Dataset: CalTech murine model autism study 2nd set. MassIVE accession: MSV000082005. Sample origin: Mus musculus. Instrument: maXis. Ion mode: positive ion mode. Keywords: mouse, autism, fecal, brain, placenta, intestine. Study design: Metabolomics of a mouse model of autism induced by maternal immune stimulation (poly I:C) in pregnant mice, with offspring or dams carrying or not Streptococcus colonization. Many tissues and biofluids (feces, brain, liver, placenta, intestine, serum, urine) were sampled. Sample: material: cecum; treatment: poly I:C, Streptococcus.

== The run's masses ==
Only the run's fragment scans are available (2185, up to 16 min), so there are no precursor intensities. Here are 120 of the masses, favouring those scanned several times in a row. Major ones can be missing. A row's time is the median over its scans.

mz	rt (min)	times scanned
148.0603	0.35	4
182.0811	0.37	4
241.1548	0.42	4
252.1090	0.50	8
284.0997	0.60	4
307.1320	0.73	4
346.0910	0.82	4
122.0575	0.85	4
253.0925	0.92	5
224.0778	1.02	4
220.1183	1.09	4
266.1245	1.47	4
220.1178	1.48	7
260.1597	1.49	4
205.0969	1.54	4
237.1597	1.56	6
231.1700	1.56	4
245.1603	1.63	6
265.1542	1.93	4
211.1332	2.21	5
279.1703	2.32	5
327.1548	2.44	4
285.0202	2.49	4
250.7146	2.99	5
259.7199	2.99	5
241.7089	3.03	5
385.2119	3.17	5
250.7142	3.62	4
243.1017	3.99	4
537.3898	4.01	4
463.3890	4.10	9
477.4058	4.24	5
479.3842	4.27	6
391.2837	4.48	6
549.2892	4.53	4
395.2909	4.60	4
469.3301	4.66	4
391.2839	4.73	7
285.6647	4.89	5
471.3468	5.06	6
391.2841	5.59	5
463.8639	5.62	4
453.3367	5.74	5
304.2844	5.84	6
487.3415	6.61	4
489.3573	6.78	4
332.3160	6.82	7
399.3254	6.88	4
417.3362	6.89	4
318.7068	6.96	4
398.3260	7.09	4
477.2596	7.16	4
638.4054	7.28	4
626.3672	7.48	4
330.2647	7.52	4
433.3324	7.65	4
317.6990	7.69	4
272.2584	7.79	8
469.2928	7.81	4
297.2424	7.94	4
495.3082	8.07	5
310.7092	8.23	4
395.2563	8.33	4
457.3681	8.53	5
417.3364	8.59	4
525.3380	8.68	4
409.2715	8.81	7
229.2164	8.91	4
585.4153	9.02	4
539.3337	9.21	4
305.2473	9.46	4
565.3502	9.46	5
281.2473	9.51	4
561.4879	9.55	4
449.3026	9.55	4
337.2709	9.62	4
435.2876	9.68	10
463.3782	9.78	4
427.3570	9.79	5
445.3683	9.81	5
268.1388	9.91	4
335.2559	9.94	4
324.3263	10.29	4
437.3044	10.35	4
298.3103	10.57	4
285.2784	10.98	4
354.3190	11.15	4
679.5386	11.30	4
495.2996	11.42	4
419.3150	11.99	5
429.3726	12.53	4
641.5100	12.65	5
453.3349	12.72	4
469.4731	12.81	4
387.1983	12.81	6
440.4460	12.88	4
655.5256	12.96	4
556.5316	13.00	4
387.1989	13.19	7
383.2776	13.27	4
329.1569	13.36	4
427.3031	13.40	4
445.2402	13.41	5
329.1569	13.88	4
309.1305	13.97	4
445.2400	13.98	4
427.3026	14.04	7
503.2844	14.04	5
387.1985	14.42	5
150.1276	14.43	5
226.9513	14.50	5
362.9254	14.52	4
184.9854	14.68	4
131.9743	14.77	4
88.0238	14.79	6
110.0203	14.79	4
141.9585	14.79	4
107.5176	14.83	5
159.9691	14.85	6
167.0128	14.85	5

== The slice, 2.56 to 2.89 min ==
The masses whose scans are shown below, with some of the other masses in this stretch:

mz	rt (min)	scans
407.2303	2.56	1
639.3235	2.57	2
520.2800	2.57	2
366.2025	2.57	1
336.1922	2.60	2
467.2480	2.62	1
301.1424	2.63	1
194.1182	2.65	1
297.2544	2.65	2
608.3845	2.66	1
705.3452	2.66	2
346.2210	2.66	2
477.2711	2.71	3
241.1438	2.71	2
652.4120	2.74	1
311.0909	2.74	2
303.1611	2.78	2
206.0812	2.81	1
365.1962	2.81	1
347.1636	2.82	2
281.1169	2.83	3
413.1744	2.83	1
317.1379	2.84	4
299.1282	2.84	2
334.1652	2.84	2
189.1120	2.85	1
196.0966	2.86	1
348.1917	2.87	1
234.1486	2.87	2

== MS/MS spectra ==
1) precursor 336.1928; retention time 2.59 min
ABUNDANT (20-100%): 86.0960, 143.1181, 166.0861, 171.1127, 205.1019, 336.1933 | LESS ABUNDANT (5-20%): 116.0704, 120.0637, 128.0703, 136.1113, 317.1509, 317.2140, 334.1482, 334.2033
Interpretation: C17H26N3O4+; most likely C17H25N3O4 as [M+H]+. No structure assigned.
Peak formulas, by exact mass:
86.0960 = C5H12N+
116.0704 = C5H10NO2+
128.0703 = C6H10NO2+
136.1113 = C9H14N+
143.1181 = C7H15N2O+
166.0861 = C9H12NO2+
171.1127 = C8H15N2O2+
205.1019 = C16H13+
336.1933 = precursor
Ranked candidates for C17H25N3O4 [M+H]+:
Gly-Leu-Phe, CC(C)CC(NC(=O)CN)C(=O)NC(Cc1ccccc1)C(=O)O (0.20)
Gly-Ile-Phe, CCC(C)C(NC(=O)CN)C(=O)NC(Cc1ccccc1)C(=O)O (0.06)
Leu-Gly-Phe, CC(C)CC(N)C(=O)NCC(=O)NC(Cc1ccccc1)C(=O)O (0.06)
not listed (0.68)

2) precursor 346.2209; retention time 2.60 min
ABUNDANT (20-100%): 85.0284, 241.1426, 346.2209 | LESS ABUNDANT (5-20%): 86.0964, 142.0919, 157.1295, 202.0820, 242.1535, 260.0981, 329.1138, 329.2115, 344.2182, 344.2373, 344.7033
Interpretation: Fragments with one fitting formula: 86.0964 C5H12N+, 85.0284 C4H5O2+.

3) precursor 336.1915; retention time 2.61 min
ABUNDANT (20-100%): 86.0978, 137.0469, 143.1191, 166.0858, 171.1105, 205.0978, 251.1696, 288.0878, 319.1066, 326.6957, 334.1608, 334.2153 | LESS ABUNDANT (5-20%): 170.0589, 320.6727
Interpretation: Best ion formula, uncertain: C17H26N3O4+.

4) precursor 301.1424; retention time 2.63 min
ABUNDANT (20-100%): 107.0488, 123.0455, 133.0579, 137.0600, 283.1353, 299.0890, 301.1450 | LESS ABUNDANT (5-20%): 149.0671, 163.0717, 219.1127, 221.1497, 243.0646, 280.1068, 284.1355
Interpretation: Best ion formula, uncertain: C18H21O4+. Much of the strong signal is not assigned to this ion.

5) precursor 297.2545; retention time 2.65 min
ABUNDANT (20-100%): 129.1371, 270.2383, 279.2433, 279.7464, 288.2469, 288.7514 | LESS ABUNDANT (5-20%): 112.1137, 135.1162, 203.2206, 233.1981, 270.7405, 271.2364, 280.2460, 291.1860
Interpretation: Best ion formula, uncertain: C17H33N2O2+. Much of the strong signal is not assigned to this ion.

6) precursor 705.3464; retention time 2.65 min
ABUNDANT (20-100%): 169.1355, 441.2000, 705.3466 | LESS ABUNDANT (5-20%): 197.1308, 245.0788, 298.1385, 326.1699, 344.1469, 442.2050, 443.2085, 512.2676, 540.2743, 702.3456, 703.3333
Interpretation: No confident match or formula.

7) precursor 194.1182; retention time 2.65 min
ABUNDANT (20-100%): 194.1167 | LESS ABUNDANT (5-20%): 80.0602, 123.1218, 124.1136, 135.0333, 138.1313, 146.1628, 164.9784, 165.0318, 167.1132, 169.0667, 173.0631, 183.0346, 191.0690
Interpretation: C11H16NO2+; most likely C11H15NO2 as [M+H]+. No structure assigned.

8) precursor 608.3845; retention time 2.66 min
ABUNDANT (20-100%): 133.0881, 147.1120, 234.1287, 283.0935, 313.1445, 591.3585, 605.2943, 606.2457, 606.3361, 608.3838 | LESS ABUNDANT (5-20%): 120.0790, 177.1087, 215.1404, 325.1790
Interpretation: Best ion formula, uncertain: C26H58NO14+. This scan alone may not settle the call.

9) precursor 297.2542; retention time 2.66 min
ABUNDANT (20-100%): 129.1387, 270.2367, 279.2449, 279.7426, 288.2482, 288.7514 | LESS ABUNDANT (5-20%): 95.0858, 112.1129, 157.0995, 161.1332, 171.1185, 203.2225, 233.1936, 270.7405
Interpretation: Best ion formula, uncertain: C17H33N2O2+. Much of the strong signal is not assigned to this ion.

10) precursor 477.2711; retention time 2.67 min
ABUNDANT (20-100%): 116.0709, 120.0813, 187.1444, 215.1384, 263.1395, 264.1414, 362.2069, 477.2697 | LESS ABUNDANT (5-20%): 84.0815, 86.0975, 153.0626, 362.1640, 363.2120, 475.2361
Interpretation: C24H37N4O6+; most likely C24H36N4O6 as [M+H]+. No structure assigned.
Peak formulas, by exact mass:
84.0815 = C5H10N+
86.0975 = C5H12N+
116.0709 = C5H10NO2+
120.0813 = C8H10N+
187.1444 = C9H19N2O2+
215.1384 = C10H19N2O3+
263.1395 = C14H19N2O3+
362.2069 = C19H28N3O4+
477.2697 = precursor
Ranked candidates for C24H36N4O6 [M+H]+:
CCC(C)C(NC(=O)C(N)C(C)O)C(=O)NC(Cc1ccccc1)C(=O)N1CCCC1C(=O)O (in silico) (0.11)
CC(C)CC(NC(=O)C(N)C(C)O)C(=O)NC(Cc1ccccc1)C(=O)N1CCCC1C(=O)O (in silico) (0.06)
not listed (0.83)

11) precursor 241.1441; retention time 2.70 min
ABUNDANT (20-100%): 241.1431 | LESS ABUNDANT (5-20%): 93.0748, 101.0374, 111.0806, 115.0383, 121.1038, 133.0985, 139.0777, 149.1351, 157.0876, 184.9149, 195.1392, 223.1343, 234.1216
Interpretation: Losses from the precursor: H2O to 223.1343, CH2O2 to 195.1392.

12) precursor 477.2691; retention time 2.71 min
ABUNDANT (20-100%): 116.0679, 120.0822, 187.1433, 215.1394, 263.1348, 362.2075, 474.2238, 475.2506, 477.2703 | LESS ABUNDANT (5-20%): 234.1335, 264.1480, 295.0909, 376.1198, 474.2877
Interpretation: C24H37N4O6+; most likely C24H36N4O6 as [M+H]+. No structure assigned. This scan alone may not settle the call.
Peak formulas, by exact mass:
120.0822 = C8H10N+
187.1433 = C9H19N2O2+
215.1394 = C10H19N2O3+
234.1335 = C10H20NO5+
263.1348 = C9H19N4O5+
264.1480 = C14H20N2O3+•
295.0909 = C13H15N2O6+
362.2075 = C19H28N3O4+
477.2703 = precursor
Ranked candidates for C24H36N4O6 [M+H]+:
CCC(C)C(NC(=O)C(N)C(C)O)C(=O)NC(Cc1ccccc1)C(=O)N1CCCC1C(=O)O (in silico) (0.09)
CC(C)CC(NC(=O)C(N)C(C)O)C(=O)NC(Cc1ccccc1)C(=O)N1CCCC1C(=O)O (in silico) (0.05)
not listed (0.86)

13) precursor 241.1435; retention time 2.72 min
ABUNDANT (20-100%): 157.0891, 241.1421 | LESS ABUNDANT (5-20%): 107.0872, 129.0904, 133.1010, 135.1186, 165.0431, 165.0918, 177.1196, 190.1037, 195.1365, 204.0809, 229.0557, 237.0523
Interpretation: Best ion formula, uncertain: C13H21O4+.

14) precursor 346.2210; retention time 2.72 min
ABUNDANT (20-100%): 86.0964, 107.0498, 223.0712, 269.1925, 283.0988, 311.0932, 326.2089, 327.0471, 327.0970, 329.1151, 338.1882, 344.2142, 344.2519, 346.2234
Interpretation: Fragments with one fitting formula: 86.0964 C5H12N+.

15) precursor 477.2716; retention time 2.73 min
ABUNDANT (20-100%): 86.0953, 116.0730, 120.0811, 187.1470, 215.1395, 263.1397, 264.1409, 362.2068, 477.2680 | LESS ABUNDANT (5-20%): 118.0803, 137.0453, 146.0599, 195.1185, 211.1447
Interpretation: Best ion formula, uncertain: C24H37N4O6+.
Peak formulas, by exact mass:
120.0811 = C8H10N+
146.0599 = C9H8NO+
187.1470 = C14H19+
195.1185 = C15H15+
211.1447 = C11H19N2O2+
215.1395 = C10H19N2O3+
263.1397 = C14H19N2O3+
362.2068 = C19H28N3O4+
477.2680 = precursor

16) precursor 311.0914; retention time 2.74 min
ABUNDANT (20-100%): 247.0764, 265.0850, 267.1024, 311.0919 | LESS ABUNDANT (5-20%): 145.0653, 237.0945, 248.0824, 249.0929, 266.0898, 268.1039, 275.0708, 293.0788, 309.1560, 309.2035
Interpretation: C18H15O5+; most likely C18H14O5 as [M+H]+. No structure assigned.
Peak formulas, by exact mass:
145.0653 = C10H9O+
247.0764 = C17H11O2+
249.0929 = C17H13O2+
265.0850 = C17H13O3+
267.1024 = C17H15O3+
275.0708 = C18H11O3+
311.0919 = precursor

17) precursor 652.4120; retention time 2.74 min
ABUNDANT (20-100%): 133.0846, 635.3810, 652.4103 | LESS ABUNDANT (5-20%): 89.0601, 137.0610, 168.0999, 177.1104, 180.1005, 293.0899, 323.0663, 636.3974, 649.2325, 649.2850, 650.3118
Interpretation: Best ion formula, uncertain: C28H62NO15+.

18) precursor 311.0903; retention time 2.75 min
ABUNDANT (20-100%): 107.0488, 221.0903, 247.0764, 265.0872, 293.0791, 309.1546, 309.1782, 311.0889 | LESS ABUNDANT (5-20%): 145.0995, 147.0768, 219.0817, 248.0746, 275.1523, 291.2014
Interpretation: Candidate ion formulas, none certain: C10H19N2O7S+, score 0.30. Losses from the precursor: H2O to 293.0791.

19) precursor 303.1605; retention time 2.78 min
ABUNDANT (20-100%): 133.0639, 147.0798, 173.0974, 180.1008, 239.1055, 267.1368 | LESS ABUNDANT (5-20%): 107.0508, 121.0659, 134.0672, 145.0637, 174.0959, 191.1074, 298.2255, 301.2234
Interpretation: Tentatively Enterodiol, OCC(Cc1cccc(O)c1)C(CO)Cc1cccc(O)c1 (C18H22O4, [M+H]+).
Peak formulas, by exact mass:
121.0659 = C8H9O+
133.0639 = C9H9O+
147.0798 = C10H11O+
173.0974 = C12H13O+
191.1074 = C12H15O2+
239.1055 = C16H15O2+
267.1368 = C18H19O2+
Ranked candidates for C18H22O4 [M+H]+:
Enterodiol, OCC(Cc1cccc(O)c1)C(CO)Cc1cccc(O)c1 (0.61)
not listed (0.39)

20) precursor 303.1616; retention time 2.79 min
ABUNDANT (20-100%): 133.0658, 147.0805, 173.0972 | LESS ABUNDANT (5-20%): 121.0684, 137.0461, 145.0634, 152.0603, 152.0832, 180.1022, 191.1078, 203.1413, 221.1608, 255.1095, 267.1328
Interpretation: Tentatively Enterodiol, OCC(Cc1cccc(O)c1)C(CO)Cc1cccc(O)c1 (C18H22O4, [M+H]+). This scan alone may not settle the call.
Peak formulas, by exact mass:
133.0658 = C9H9O+
147.0805 = C10H11O+
152.0832 = C9H12O2+•
173.0972 = C12H13O+
191.1078 = C12H15O2+
Ranked candidates for C18H22O4 [M+H]+:
Enterodiol, OCC(Cc1cccc(O)c1)C(CO)Cc1cccc(O)c1 (0.56)
not listed (0.44)

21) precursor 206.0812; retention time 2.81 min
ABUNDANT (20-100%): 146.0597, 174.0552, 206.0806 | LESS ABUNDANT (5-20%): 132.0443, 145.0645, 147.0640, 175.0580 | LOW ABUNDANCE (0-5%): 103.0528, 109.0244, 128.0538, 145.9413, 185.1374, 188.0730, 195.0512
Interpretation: Best ion formula, uncertain: C11H12NO3+. This scan alone may not settle the call.
Peak formulas, by exact mass:
132.0443 = C8H6NO+
145.0645 = C10H9O+
146.0597 = C9H8NO+
174.0552 = C10H8NO2+
206.0806 = precursor

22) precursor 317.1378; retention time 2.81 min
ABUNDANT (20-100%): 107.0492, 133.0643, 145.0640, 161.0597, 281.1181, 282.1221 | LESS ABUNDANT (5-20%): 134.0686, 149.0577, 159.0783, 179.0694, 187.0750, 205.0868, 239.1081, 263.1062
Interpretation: C18H21O5+; most likely C18H20O5 as [M+H]+. No structure assigned.
Peak formulas, by exact mass:
107.0492 = C7H7O+
133.0643 = C9H9O+
145.0640 = C10H9O+
161.0597 = C10H9O2+
179.0694 = C10H11O3+
187.0750 = C12H11O2+
205.0868 = C12H13O3+
239.1081 = C16H15O2+
263.1062 = C18H15O2+
281.1181 = C18H17O3+

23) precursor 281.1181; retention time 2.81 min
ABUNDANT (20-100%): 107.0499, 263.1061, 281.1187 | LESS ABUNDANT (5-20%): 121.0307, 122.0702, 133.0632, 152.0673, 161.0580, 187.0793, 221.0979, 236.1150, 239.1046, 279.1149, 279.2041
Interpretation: Losses from the precursor: H2O to 263.1061, C2H4O2 to 221.0979. Fragments with one fitting formula: 107.0499 C7H7O+.

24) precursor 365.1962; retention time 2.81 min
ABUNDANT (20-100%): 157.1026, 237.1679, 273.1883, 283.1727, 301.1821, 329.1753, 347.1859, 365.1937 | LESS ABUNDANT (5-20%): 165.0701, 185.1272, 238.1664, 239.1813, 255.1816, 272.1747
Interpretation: Composition C20H29O6+; not identified further. This scan alone may not settle the call.

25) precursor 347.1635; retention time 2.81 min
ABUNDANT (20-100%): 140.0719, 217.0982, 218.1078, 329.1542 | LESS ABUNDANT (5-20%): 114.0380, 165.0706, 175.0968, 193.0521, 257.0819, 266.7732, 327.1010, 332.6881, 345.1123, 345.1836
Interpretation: Candidate ion formulas, none certain: C15H27N2O5S+, score 0.32. Losses from the precursor: H2O to 329.1542. Fragments with one fitting formula: 140.0719 C7H10NO2+.

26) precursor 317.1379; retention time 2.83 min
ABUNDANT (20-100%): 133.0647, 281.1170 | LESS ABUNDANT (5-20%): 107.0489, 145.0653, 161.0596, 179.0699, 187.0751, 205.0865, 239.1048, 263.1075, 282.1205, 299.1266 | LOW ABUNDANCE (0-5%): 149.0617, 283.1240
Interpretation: C18H21O5+; most likely C18H20O5 as [M+H]+. No structure assigned.
Peak formulas, by exact mass:
107.0489 = C7H7O+
133.0647 = C9H9O+
145.0653 = C10H9O+
161.0596 = C10H9O2+
179.0699 = C10H11O3+
187.0751 = C12H11O2+
205.0865 = C12H13O3+
263.1075 = C18H15O2+
281.1170 = C18H17O3+
299.1266 = C18H19O4+

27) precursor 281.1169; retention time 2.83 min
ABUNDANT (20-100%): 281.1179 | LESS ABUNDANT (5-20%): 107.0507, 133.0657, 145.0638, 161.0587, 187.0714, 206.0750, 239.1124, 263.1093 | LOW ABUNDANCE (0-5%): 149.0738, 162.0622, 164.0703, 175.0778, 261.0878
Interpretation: Losses from the precursor: C5H8O4 to 149.0738.

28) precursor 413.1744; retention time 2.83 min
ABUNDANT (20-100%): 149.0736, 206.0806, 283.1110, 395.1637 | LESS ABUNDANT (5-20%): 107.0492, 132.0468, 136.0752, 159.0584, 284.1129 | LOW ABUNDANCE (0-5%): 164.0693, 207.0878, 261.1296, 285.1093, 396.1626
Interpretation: C19H29N2O6S+; most likely C19H28N2O6S as [M+H]+. No structure assigned.
Peak formulas, by exact mass:
107.0492 = C7H7O+
132.0468 = C5H10NOS+
136.0752 = C8H10NO+
149.0736 = C5H13N2OS+
159.0584 = C6H11N2OS+
206.0806 = C11H12NO3+
283.1110 = C13H19N2O3S+
285.1093 = C12H17N2O6+
395.1637 = C19H27N2O5S+
Ranked candidates for C19H28N2O6S [M+H]+:
CC(C)(CO)C(O)C(=O)NCCC(=O)NCCSC(=O)Cc1ccc(O)cc1 (in silico) (0.19)
not listed (0.81)

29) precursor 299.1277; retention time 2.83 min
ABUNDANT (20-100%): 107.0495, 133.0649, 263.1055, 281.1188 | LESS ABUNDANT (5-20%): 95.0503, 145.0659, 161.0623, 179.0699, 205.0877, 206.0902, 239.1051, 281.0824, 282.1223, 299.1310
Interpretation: Appears at about the same time as scan 22, and the two masses fit one molecule, C18H20O5, as [M+H]+ there and [M+H-H2O]+ here. Going by this scan only: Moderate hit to Enterolactone, O=C1OCC(Cc2cccc(O)c2)C1Cc1cccc(O)c1; C18H18O4 as [M+H]+. The formula is firmer than the structure.
Peak formulas, by exact mass:
107.0495 = C7H7O+
133.0649 = C9H9O+
145.0659 = C10H9O+
179.0699 = C10H11O3+
205.0877 = C12H13O3+
263.1055 = C18H15O2+
281.1188 = C18H17O3+
299.1310 = precursor

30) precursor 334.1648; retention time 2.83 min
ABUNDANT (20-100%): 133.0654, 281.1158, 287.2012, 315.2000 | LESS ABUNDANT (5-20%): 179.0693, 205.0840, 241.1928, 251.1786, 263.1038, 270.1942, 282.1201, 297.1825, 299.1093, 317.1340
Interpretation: Appears at about the same time as scan 22, and together they fit one molecule, C18H20O5, as [M+H]+ there and [M+NH4]+ here. So this ion is probably C18H24NO5+.

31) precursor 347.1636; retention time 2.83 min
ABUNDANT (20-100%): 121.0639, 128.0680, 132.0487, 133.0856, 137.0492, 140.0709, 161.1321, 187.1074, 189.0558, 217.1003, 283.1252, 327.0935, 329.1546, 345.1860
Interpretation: Losses from the precursor: H2O to 329.1546.

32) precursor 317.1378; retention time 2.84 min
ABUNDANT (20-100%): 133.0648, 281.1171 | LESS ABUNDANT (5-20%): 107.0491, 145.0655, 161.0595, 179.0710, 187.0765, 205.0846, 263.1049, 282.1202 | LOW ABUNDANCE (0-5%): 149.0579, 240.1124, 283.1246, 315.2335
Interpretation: C18H21O5+; most likely C18H20O5 as [M+H]+. No structure assigned.
Peak formulas, by exact mass:
107.0491 = C7H7O+
133.0648 = C9H9O+
145.0655 = C10H9O+
161.0595 = C10H9O2+
179.0710 = C10H11O3+
187.0765 = C12H11O2+
281.1171 = C18H17O3+

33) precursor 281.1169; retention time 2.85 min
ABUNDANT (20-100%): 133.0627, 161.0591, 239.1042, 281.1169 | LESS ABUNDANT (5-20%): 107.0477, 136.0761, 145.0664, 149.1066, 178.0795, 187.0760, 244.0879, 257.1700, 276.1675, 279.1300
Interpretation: Best ion formula, uncertain: C18H17O3+.

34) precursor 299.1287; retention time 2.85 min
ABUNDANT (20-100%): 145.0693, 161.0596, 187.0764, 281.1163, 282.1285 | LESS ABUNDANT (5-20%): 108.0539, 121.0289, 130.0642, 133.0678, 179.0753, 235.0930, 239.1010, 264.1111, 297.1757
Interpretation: Elutes with scan 22, and together they fit one molecule, C18H20O5, as [M+H]+ there and [M+H-H2O]+ here. The ion is then C18H19O4+.
Peak formulas, by exact mass:
121.0289 = C7H5O2+
161.0596 = C10H9O2+
187.0764 = C12H11O2+
281.1163 = C18H17O3+
Ranked candidates for C18H18O4 [M+H]+:
Enterolactone, O=C1OCC(Cc2cccc(O)c2)C1Cc1cccc(O)c1 (0.10)
not listed (0.90)

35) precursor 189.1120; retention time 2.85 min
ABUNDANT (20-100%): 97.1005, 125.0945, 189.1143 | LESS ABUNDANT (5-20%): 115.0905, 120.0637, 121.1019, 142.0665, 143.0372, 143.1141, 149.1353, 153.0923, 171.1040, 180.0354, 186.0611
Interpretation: Fragments with one fitting formula: 121.1019 C9H13+, 97.1005 C7H13+.

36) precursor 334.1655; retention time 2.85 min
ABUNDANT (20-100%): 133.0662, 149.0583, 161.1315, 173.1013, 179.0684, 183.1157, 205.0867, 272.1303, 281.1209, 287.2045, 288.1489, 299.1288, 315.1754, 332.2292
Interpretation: Comes out with scan 22, and together they fit one molecule, C18H20O5, as [M+H]+ there and [M+NH4]+ here. So this ion is probably C18H24NO5+.

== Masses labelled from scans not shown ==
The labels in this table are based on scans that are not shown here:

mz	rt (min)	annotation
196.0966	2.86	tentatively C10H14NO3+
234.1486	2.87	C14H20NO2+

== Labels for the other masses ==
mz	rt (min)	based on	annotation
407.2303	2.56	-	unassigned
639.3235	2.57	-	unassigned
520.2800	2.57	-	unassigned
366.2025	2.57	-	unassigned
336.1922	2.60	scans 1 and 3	probably C17H25N3O4 [M+H]+
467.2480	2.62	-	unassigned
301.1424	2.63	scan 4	tentatively C18H21O4+ (the spectrum may be mixed)
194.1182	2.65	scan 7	probably C11H15NO2 [M+H]+
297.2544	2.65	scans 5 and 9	tentatively C17H33N2O2+ (the spectrum may be mixed)
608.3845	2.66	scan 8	tentatively C26H58NO14+
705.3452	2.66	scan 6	unassigned
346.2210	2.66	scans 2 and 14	unassigned
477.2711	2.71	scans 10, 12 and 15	probably C24H36N4O6 [M+H]+
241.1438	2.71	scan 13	tentatively C13H21O4+
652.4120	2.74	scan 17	tentatively C28H62NO15+
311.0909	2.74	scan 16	probably C18H14O5 [M+H]+
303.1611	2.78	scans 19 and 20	tentatively Enterodiol, C18H22O4 [M+H]+
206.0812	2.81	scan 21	tentatively C11H12NO3+
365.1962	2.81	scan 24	probably C20H29O6+
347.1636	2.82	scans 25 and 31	unassigned
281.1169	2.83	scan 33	tentatively C18H17O3+
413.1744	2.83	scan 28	probably C19H28N2O6S [M+H]+
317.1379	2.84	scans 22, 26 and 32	probably C18H20O5 [M+H]+
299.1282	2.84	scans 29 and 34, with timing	tentatively Enterolactone or an isomer, C18H18O4 [M+H]+, though it may just be [M+H-H2O]+ of the molecule that gives 317.1379 (C18H20O5)
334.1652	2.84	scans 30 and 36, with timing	probably [M+NH4]+ of the molecule that gives 317.1379 (C18H20O5)
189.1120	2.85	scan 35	unassigned
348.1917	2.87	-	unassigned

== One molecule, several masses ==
- At 2.84 min, 2 masses probably come from one molecule, C18H20O5: 317.1379 [M+H]+ and 334.1652 [M+NH4]+.